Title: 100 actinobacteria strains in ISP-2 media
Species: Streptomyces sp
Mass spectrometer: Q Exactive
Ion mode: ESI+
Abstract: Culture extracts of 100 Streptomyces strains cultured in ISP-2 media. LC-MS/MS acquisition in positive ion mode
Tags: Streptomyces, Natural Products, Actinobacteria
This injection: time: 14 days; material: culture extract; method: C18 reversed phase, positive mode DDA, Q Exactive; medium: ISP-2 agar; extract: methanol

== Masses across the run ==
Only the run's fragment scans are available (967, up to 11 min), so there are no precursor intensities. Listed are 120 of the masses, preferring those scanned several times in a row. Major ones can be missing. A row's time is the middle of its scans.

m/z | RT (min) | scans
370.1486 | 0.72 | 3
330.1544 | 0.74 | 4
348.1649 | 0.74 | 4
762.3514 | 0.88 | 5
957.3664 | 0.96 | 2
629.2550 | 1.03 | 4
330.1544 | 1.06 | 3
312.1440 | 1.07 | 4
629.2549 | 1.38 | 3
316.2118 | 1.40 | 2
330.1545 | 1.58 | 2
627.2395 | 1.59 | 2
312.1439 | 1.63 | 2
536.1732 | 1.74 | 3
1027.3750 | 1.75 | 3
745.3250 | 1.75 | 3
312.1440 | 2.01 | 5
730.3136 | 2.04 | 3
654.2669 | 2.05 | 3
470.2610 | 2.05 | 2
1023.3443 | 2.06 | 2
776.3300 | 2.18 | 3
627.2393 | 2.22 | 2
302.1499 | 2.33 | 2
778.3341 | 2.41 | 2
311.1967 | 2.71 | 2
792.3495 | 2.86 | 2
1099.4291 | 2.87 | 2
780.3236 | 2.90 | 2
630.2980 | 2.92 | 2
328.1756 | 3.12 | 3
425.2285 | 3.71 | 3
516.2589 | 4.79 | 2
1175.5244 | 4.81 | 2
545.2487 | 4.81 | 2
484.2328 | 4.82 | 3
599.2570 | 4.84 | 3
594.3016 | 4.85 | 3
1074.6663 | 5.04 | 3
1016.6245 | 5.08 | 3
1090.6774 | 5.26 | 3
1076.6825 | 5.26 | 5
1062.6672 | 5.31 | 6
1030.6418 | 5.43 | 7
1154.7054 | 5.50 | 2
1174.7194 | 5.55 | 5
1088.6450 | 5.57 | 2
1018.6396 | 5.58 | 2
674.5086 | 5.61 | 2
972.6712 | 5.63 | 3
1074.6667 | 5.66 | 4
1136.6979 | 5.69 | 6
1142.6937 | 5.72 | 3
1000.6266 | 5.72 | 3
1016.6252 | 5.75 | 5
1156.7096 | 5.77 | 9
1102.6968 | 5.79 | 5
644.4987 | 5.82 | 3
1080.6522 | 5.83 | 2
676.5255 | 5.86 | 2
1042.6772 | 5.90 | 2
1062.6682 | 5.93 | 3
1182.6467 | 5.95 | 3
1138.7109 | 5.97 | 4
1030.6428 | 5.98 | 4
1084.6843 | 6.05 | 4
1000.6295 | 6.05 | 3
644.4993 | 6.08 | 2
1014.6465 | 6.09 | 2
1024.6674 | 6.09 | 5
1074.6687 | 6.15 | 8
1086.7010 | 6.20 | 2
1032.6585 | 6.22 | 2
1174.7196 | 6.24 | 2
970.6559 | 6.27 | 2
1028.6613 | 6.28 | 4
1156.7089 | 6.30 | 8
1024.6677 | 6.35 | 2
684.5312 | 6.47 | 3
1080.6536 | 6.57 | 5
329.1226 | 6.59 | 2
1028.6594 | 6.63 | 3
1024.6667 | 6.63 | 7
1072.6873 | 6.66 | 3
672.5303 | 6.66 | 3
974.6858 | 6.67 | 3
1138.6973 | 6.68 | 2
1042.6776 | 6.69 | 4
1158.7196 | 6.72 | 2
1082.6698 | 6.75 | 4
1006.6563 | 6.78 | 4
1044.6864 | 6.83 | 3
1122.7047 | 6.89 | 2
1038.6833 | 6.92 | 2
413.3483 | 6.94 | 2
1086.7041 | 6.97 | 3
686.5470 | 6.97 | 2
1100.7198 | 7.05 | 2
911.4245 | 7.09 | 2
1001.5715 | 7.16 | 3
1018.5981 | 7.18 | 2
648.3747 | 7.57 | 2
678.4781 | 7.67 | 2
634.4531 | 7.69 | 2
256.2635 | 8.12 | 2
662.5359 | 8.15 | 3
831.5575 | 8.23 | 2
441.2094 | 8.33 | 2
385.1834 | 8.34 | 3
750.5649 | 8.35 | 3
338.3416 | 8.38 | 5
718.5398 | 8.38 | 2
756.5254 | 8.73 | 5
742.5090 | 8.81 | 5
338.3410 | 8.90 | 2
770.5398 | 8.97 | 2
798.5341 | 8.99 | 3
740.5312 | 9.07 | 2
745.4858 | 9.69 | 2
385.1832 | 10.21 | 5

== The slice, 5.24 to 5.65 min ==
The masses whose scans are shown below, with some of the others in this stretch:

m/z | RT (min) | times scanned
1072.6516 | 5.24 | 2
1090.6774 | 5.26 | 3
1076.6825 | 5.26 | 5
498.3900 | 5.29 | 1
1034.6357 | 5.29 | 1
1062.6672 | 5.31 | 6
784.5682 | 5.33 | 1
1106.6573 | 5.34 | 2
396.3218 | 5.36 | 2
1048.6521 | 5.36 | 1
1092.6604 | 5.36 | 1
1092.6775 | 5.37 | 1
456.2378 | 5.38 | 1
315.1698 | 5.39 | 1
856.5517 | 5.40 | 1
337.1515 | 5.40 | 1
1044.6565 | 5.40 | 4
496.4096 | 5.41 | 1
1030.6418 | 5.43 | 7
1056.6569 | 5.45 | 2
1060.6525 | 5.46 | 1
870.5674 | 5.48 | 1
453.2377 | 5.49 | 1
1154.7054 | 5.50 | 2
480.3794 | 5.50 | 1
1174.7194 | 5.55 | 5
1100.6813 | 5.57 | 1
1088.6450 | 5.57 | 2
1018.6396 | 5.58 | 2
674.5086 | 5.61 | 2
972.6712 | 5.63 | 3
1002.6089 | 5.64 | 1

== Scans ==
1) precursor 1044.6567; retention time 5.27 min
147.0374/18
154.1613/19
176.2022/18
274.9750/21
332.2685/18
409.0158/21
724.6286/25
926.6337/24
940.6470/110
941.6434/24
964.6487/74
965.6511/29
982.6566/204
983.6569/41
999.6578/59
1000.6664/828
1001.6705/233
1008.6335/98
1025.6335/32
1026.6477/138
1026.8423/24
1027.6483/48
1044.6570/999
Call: [M+H]+ of C53H93N3O17; a weak lead is Neocopiamycin A, CC(CCCC=CCCCNC(=N)N)CC(C)C1OC(=O)C=CC(C)C(O)CC(O)C(C)C(O)CCC(C)C(O)CC2(O)OC(CC(OC(=O)CC(=O)O)CC(O)CC(O)C(C)C(O)C=CC1C)CC(O)C2O or something close to it. Class: Macrolides and analogues.
Assigned peaks: 940.6470: C50H90N3O13+ | 964.6487: C52H90N3O13+ (loss of CH4O4) | 982.6566: C52H92N3O14+ (loss of CH2O3) | 1000.6664: C52H94N3O15+ (loss of CO2) | 1008.6335: C53H90N3O15+ (loss of 2 H2O) | 1026.6477: C53H92N3O16+ (loss of H2O) | 1044.6570: C53H94N3O17+ precursor
Candidates for C53H93N3O17 [M+H]+, with the chance of each: 45% Neocopiamycin A, CC(CCCC=CCCCNC(=N)N)CC(C)C1OC(=O)C=CC(C)C(O)CC(O)C(C)C(O)CCC(C)C(O)CC2(O)OC(CC(OC(=O)CC(=O)O)CC(O)CC(O)C(C)C(O)C=CC1C)CC(O)C2O | 3% CNC(=N)NCCCC=CCCCC(C)CC(C)C1CC=CC(O)C(C)C(O)CC(O)CC(OC(=O)CC(=O)O)CC2CC(O)C(O)C(O)(CC(O)C(C)CCC(O)C(C)C(O)CC(O)C(C)C=CC(=O)O1)O2 (in silico) | 52% something else

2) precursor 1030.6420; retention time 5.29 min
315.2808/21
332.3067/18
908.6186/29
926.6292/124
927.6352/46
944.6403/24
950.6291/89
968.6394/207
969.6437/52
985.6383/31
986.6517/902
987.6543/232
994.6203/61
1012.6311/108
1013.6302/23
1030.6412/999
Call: Neutral losses: H2O to 1012.6311, CO2 to 986.6517. No formula scored well. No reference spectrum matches.

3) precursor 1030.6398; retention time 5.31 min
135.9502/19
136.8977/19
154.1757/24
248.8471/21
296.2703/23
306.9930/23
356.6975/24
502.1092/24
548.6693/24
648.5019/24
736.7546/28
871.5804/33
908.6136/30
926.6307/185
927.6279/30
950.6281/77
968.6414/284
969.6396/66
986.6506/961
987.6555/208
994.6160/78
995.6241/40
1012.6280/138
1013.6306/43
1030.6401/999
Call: Neutral losses: H2O to 1012.6280, CO2 to 986.6506. No formula scored well. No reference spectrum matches.

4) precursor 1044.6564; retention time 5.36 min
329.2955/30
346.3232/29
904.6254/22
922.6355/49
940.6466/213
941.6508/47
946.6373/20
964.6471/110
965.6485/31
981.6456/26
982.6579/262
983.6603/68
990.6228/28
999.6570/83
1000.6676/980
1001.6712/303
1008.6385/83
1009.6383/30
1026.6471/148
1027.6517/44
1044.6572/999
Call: [M+H]+ of C53H93N3O17; a weak lead is Neocopiamycin A, CC(CCCC=CCCCNC(=N)N)CC(C)C1OC(=O)C=CC(C)C(O)CC(O)C(C)C(O)CCC(C)C(O)CC2(O)OC(CC(OC(=O)CC(=O)O)CC(O)CC(O)C(C)C(O)C=CC1C)CC(O)C2O or something close to it. Class: Macrolides and analogues.
Assigned peaks: 922.6355: C50H88N3O12+ | 940.6466: C50H90N3O13+ | 964.6471: C52H90N3O13+ (loss of CH4O4) | 982.6579: C52H92N3O14+ (loss of CH2O3) | 1000.6676: C52H94N3O15+ (loss of CO2) | 1008.6385: C53H90N3O15+ (loss of 2 H2O) | 1026.6471: C53H92N3O16+ (loss of H2O) | 1044.6572: C53H94N3O17+ precursor
Candidates for C53H93N3O17 [M+H]+, with the chance of each: 45% Neocopiamycin A, CC(CCCC=CCCCNC(=N)N)CC(C)C1OC(=O)C=CC(C)C(O)CC(O)C(C)C(O)CCC(C)C(O)CC2(O)OC(CC(OC(=O)CC(=O)O)CC(O)CC(O)C(C)C(O)C=CC1C)CC(O)C2O | 3% CNC(=N)NCCCC=CCCCC(C)CC(C)C1CC=CC(O)C(C)C(O)CC(O)CC(OC(=O)CC(=O)O)CC2CC(O)C(O)C(O)(CC(O)C(C)CCC(O)C(C)C(O)CC(O)C(C)C=CC(=O)O1)O2 (in silico) | 52% something else

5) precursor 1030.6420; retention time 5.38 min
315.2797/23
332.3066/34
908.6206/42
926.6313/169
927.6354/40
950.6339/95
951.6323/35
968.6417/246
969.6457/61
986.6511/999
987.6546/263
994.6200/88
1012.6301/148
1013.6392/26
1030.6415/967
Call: Neutral losses: H2O to 1012.6301, CO2 to 986.6511. No formula scored well. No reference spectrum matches.

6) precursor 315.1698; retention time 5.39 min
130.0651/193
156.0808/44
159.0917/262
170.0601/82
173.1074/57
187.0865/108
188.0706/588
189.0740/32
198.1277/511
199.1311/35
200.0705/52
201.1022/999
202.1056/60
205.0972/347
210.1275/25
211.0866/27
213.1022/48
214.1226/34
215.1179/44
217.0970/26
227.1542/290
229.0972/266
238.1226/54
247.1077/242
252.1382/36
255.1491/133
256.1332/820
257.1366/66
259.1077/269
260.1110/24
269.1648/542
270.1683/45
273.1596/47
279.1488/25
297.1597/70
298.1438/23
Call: Likely formula C18H22N2O3 ([M+H]+, ion C18H23N2O3+).
Assigned peaks: 130.0651: C9H8N+ | 156.0808: C11H10N+ | 159.0917: C10H11N2+ | 170.0601: C11H8NO+ | 173.1074: C11H13N2+ | 187.0865: C11H11N2O+ | 188.0706: C11H10NO2+ | 198.1277: C14H16N+ | 200.0705: C12H10NO2+ | 201.1022: C12H13N2O+ | 205.0972: C11H13N2O2+ | 213.1022: C13H13N2O+ | 215.1179: C13H15N2O+ | 227.1542: C15H19N2+ (loss of C3H4O3) | 229.0972: C13H13N2O2+ (loss of C5H10O) | 238.1226: C16H16NO+ (loss of C2H7NO2) | 247.1077: C13H15N2O3+ (loss of C5H8) | 255.1491: C16H19N2O+ (loss of C2H4O2) | 256.1332: C16H18NO2+ (loss of C2H5NO) | 259.1077: C14H15N2O3+ (loss of C4H8) | 269.1648: C17H21N2O+ (loss of CH2O2) | 273.1596: C16H21N2O2+ (loss of C2H2O) | 297.1597: C18H21N2O2+ (loss of H2O)
Candidates for C18H22N2O3 [M+H]+, with the chance of each: 27% Ac-r-N-DMAT, C=CC(C)(C)n1cc(CC(NC(C)=O)C(=O)O)c2ccccc21 | 73% something else

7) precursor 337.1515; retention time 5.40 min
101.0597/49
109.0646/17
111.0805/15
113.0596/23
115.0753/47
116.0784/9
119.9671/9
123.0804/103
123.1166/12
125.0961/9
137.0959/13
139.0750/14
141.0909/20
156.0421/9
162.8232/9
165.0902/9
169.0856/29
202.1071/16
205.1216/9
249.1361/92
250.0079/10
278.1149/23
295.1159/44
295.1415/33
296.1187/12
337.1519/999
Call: Comes out with scan 6, and the two masses fit one molecule, C18H22N2O3, as [M+H]+ there and [M+Na]+ here. The ion is then C18H22N2NaO3+.
Assigned peaks: 101.0597: C5H9O2+ | 109.0646: C7H9O+ | 111.0805: C7H11O+ | 113.0596: C6H9O2+ | 115.0753: C6H11O2+ | 123.0804: C8H11O+ | 123.1166: C9H15+ | 125.0961: C8H13O+ | 137.0959: C9H13O+ | 139.0750: C8H11O2+ | 141.0909: C8H13O2+ | 156.0421: C8H7NNaO+ | 165.0902: C10H13O2+ | 169.0856: C9H13O3+ | 202.1071: C10H15N2NaO+• | 205.1216: C13H17O2+ | 249.1361: C15H18N2Na+ (loss of C3H4O3) | 278.1149: C16H17NNaO2+ (loss of C2H5NO) | 295.1415: C16H20N2NaO2+ (loss of C2H2O) | 337.1519: C18H22N2NaO3+ precursor

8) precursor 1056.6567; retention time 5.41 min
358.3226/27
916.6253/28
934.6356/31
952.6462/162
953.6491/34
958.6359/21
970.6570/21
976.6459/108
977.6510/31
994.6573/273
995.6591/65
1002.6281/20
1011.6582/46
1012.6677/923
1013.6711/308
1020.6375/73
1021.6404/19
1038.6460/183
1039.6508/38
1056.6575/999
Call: Likely formula C54H93N3O17 ([M+H]+, ion C54H94N3O17+). Class: Macrolides and analogues.
Assigned peaks: 952.6462: C51H90N3O13+ | 976.6459: C53H90N3O13+ (loss of CH4O4) | 994.6573: C53H92N3O14+ (loss of CH2O3) | 1012.6677: C53H94N3O15+ (loss of CO2) | 1020.6375: C54H90N3O15+ (loss of 2 H2O) | 1038.6460: C54H92N3O16+ (loss of H2O) | 1056.6575: C54H94N3O17+ precursor
Candidates for C54H93N3O17 [M+H]+, with the chance of each: 52% TMC 34, CNC(=N)NCCCC=CCCC=C(C)CC(C)C1OC(=O)C=CC(C)C(O)CC(O)C(C)C(O)CCC(C)C(O)CC2(O)OC(CC(OC(=O)CC(=O)O)CC(O)CC(O)C(C)C(O)C=CC1C)CC(O)C2O | 48% something else

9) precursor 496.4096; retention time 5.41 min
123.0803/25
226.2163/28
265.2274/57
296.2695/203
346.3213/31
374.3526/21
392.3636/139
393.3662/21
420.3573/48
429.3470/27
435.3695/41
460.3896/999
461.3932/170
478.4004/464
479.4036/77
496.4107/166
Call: Tentative composition C28H54N3O4+.
Assigned peaks: 265.2274: C16H29N2O+ | 296.2695: C17H34N3O+ | 392.3636: C24H46N3O+ | 420.3573: C25H46N3O2+ (loss of C3H8O2) | 460.3896: C28H50N3O2+ (loss of 2 H2O) | 478.4004: C28H52N3O3+ (loss of H2O) | 496.4107: C28H54N3O4+ precursor

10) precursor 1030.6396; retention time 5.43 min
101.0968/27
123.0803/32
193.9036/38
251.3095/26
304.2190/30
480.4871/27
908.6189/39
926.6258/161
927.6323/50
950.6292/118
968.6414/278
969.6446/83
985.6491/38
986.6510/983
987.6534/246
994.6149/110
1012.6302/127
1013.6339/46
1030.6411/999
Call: Neutral losses: H2O to 1012.6302, 2 H2O to 994.6149, CO2 to 986.6510. No formula scored well. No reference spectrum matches.

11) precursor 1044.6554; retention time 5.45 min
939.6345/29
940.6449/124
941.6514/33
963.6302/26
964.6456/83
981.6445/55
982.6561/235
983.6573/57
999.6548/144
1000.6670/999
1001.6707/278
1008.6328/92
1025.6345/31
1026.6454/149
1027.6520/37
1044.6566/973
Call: [M+H]+ of C53H93N3O17; a weak lead is Neocopiamycin A, CC(CCCC=CCCCNC(=N)N)CC(C)C1OC(=O)C=CC(C)C(O)CC(O)C(C)C(O)CCC(C)C(O)CC2(O)OC(CC(OC(=O)CC(=O)O)CC(O)CC(O)C(C)C(O)C=CC1C)CC(O)C2O or something close to it. Class: Macrolides and analogues.
Assigned peaks: 940.6449: C50H90N3O13+ | 964.6456: C52H90N3O13+ (loss of CH4O4) | 982.6561: C52H92N3O14+ (loss of CH2O3) | 999.6548: C52H93N3O15+• | 1000.6670: C52H94N3O15+ (loss of CO2) | 1008.6328: C53H90N3O15+ (loss of 2 H2O) | 1026.6454: C53H92N3O16+ (loss of H2O) | 1044.6566: C53H94N3O17+ precursor
Candidates for C53H93N3O17 [M+H]+, with the chance of each: 45% Neocopiamycin A, CC(CCCC=CCCCNC(=N)N)CC(C)C1OC(=O)C=CC(C)C(O)CC(O)C(C)C(O)CCC(C)C(O)CC2(O)OC(CC(OC(=O)CC(=O)O)CC(O)CC(O)C(C)C(O)C=CC1C)CC(O)C2O | 3% CNC(=N)NCCCC=CCCCC(C)CC(C)C1CC=CC(O)C(C)C(O)CC(O)CC(OC(=O)CC(=O)O)CC2CC(O)C(O)C(O)(CC(O)C(C)CCC(O)C(C)C(O)CC(O)C(C)C=CC(=O)O1)O2 (in silico) | 52% something else

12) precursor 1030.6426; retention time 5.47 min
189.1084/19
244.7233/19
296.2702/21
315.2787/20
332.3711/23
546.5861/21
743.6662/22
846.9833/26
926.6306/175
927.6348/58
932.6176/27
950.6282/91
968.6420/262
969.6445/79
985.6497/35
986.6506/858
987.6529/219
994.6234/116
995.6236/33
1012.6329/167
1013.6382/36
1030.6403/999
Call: Neutral losses: H2O to 1012.6329, 2 H2O to 994.6234, CO2 to 986.6506. No formula scored well. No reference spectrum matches.

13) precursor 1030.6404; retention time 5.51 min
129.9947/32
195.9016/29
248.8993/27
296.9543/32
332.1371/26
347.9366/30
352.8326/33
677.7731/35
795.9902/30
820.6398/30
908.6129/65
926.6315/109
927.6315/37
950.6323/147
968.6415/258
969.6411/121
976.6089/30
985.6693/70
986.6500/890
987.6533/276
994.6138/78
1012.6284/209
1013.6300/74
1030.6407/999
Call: Neutral losses: H2O to 1012.6284, CO2 to 986.6500. No formula scored well. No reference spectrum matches.

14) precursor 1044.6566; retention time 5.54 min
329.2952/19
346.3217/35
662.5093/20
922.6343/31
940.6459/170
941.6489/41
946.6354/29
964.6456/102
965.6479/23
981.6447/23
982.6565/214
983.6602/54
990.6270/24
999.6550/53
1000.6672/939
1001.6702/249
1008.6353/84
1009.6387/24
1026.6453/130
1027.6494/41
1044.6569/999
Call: [M+H]+ of C53H93N3O17; a weak lead is Neocopiamycin A, CC(CCCC=CCCCNC(=N)N)CC(C)C1OC(=O)C=CC(C)C(O)CC(O)C(C)C(O)CCC(C)C(O)CC2(O)OC(CC(OC(=O)CC(=O)O)CC(O)CC(O)C(C)C(O)C=CC1C)CC(O)C2O or something close to it. Class: Macrolides and analogues.
Assigned peaks: 940.6459: C50H90N3O13+ | 964.6456: C52H90N3O13+ (loss of CH4O4) | 982.6565: C52H92N3O14+ (loss of CH2O3) | 1000.6672: C52H94N3O15+ (loss of CO2) | 1008.6353: C53H90N3O15+ (loss of 2 H2O) | 1026.6453: C53H92N3O16+ (loss of H2O) | 1044.6569: C53H94N3O17+ precursor
Candidates for C53H93N3O17 [M+H]+, with the chance of each: 45% Neocopiamycin A, CC(CCCC=CCCCNC(=N)N)CC(C)C1OC(=O)C=CC(C)C(O)CC(O)C(C)C(O)CCC(C)C(O)CC2(O)OC(CC(OC(=O)CC(=O)O)CC(O)CC(O)C(C)C(O)C=CC1C)CC(O)C2O | 3% CNC(=N)NCCCC=CCCCC(C)CC(C)C1CC=CC(O)C(C)C(O)CC(O)CC(OC(=O)CC(=O)O)CC2CC(O)C(O)C(O)(CC(O)C(C)CCC(O)C(C)C(O)CC(O)C(C)C=CC(=O)O1)O2 (in silico) | 52% something else

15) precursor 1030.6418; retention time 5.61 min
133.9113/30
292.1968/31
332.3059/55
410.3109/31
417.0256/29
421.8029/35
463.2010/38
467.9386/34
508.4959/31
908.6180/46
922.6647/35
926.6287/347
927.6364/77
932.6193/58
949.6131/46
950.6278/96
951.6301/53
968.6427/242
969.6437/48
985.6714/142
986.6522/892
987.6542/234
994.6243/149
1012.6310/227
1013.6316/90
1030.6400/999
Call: Neutral losses: H2O to 1012.6310, 2 H2O to 994.6243, CO2 to 986.6522. No formula scored well. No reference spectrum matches.

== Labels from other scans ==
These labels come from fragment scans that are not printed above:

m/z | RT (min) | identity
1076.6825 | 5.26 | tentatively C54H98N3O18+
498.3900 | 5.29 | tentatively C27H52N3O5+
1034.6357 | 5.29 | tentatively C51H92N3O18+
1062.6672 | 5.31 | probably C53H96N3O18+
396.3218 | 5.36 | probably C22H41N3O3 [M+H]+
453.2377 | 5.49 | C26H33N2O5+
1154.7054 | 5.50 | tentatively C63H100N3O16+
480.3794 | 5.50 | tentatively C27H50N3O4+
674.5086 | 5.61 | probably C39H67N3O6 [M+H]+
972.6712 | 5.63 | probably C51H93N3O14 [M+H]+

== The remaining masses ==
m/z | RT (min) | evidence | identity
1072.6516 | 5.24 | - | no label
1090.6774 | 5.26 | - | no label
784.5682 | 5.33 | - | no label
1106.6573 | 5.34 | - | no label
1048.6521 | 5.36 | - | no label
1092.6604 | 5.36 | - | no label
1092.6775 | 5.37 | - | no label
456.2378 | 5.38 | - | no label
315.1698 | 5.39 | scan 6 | probably C18H22N2O3 [M+H]+
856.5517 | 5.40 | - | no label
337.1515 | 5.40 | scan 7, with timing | probably [M+Na]+ of the molecule that gives 315.1698 (C18H22N2O3)
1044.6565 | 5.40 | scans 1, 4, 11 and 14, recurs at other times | tentatively Neocopiamycin A or an isomer, C53H93N3O17 [M+H]+ (perhaps background, or a peak's tail)
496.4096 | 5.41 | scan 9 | tentatively C28H54N3O4+
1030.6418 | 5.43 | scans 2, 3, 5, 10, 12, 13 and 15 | no label
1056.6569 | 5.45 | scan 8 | probably C54H93N3O17 [M+H]+
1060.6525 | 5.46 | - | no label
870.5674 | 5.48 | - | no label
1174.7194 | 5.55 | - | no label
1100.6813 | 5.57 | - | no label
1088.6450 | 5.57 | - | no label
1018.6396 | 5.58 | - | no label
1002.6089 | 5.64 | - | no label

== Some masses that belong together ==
- At 5.39 min, 2 masses probably come from one molecule, C18H22N2O3: 315.1698 [M+H]+ and 337.1515 [M+Na]+.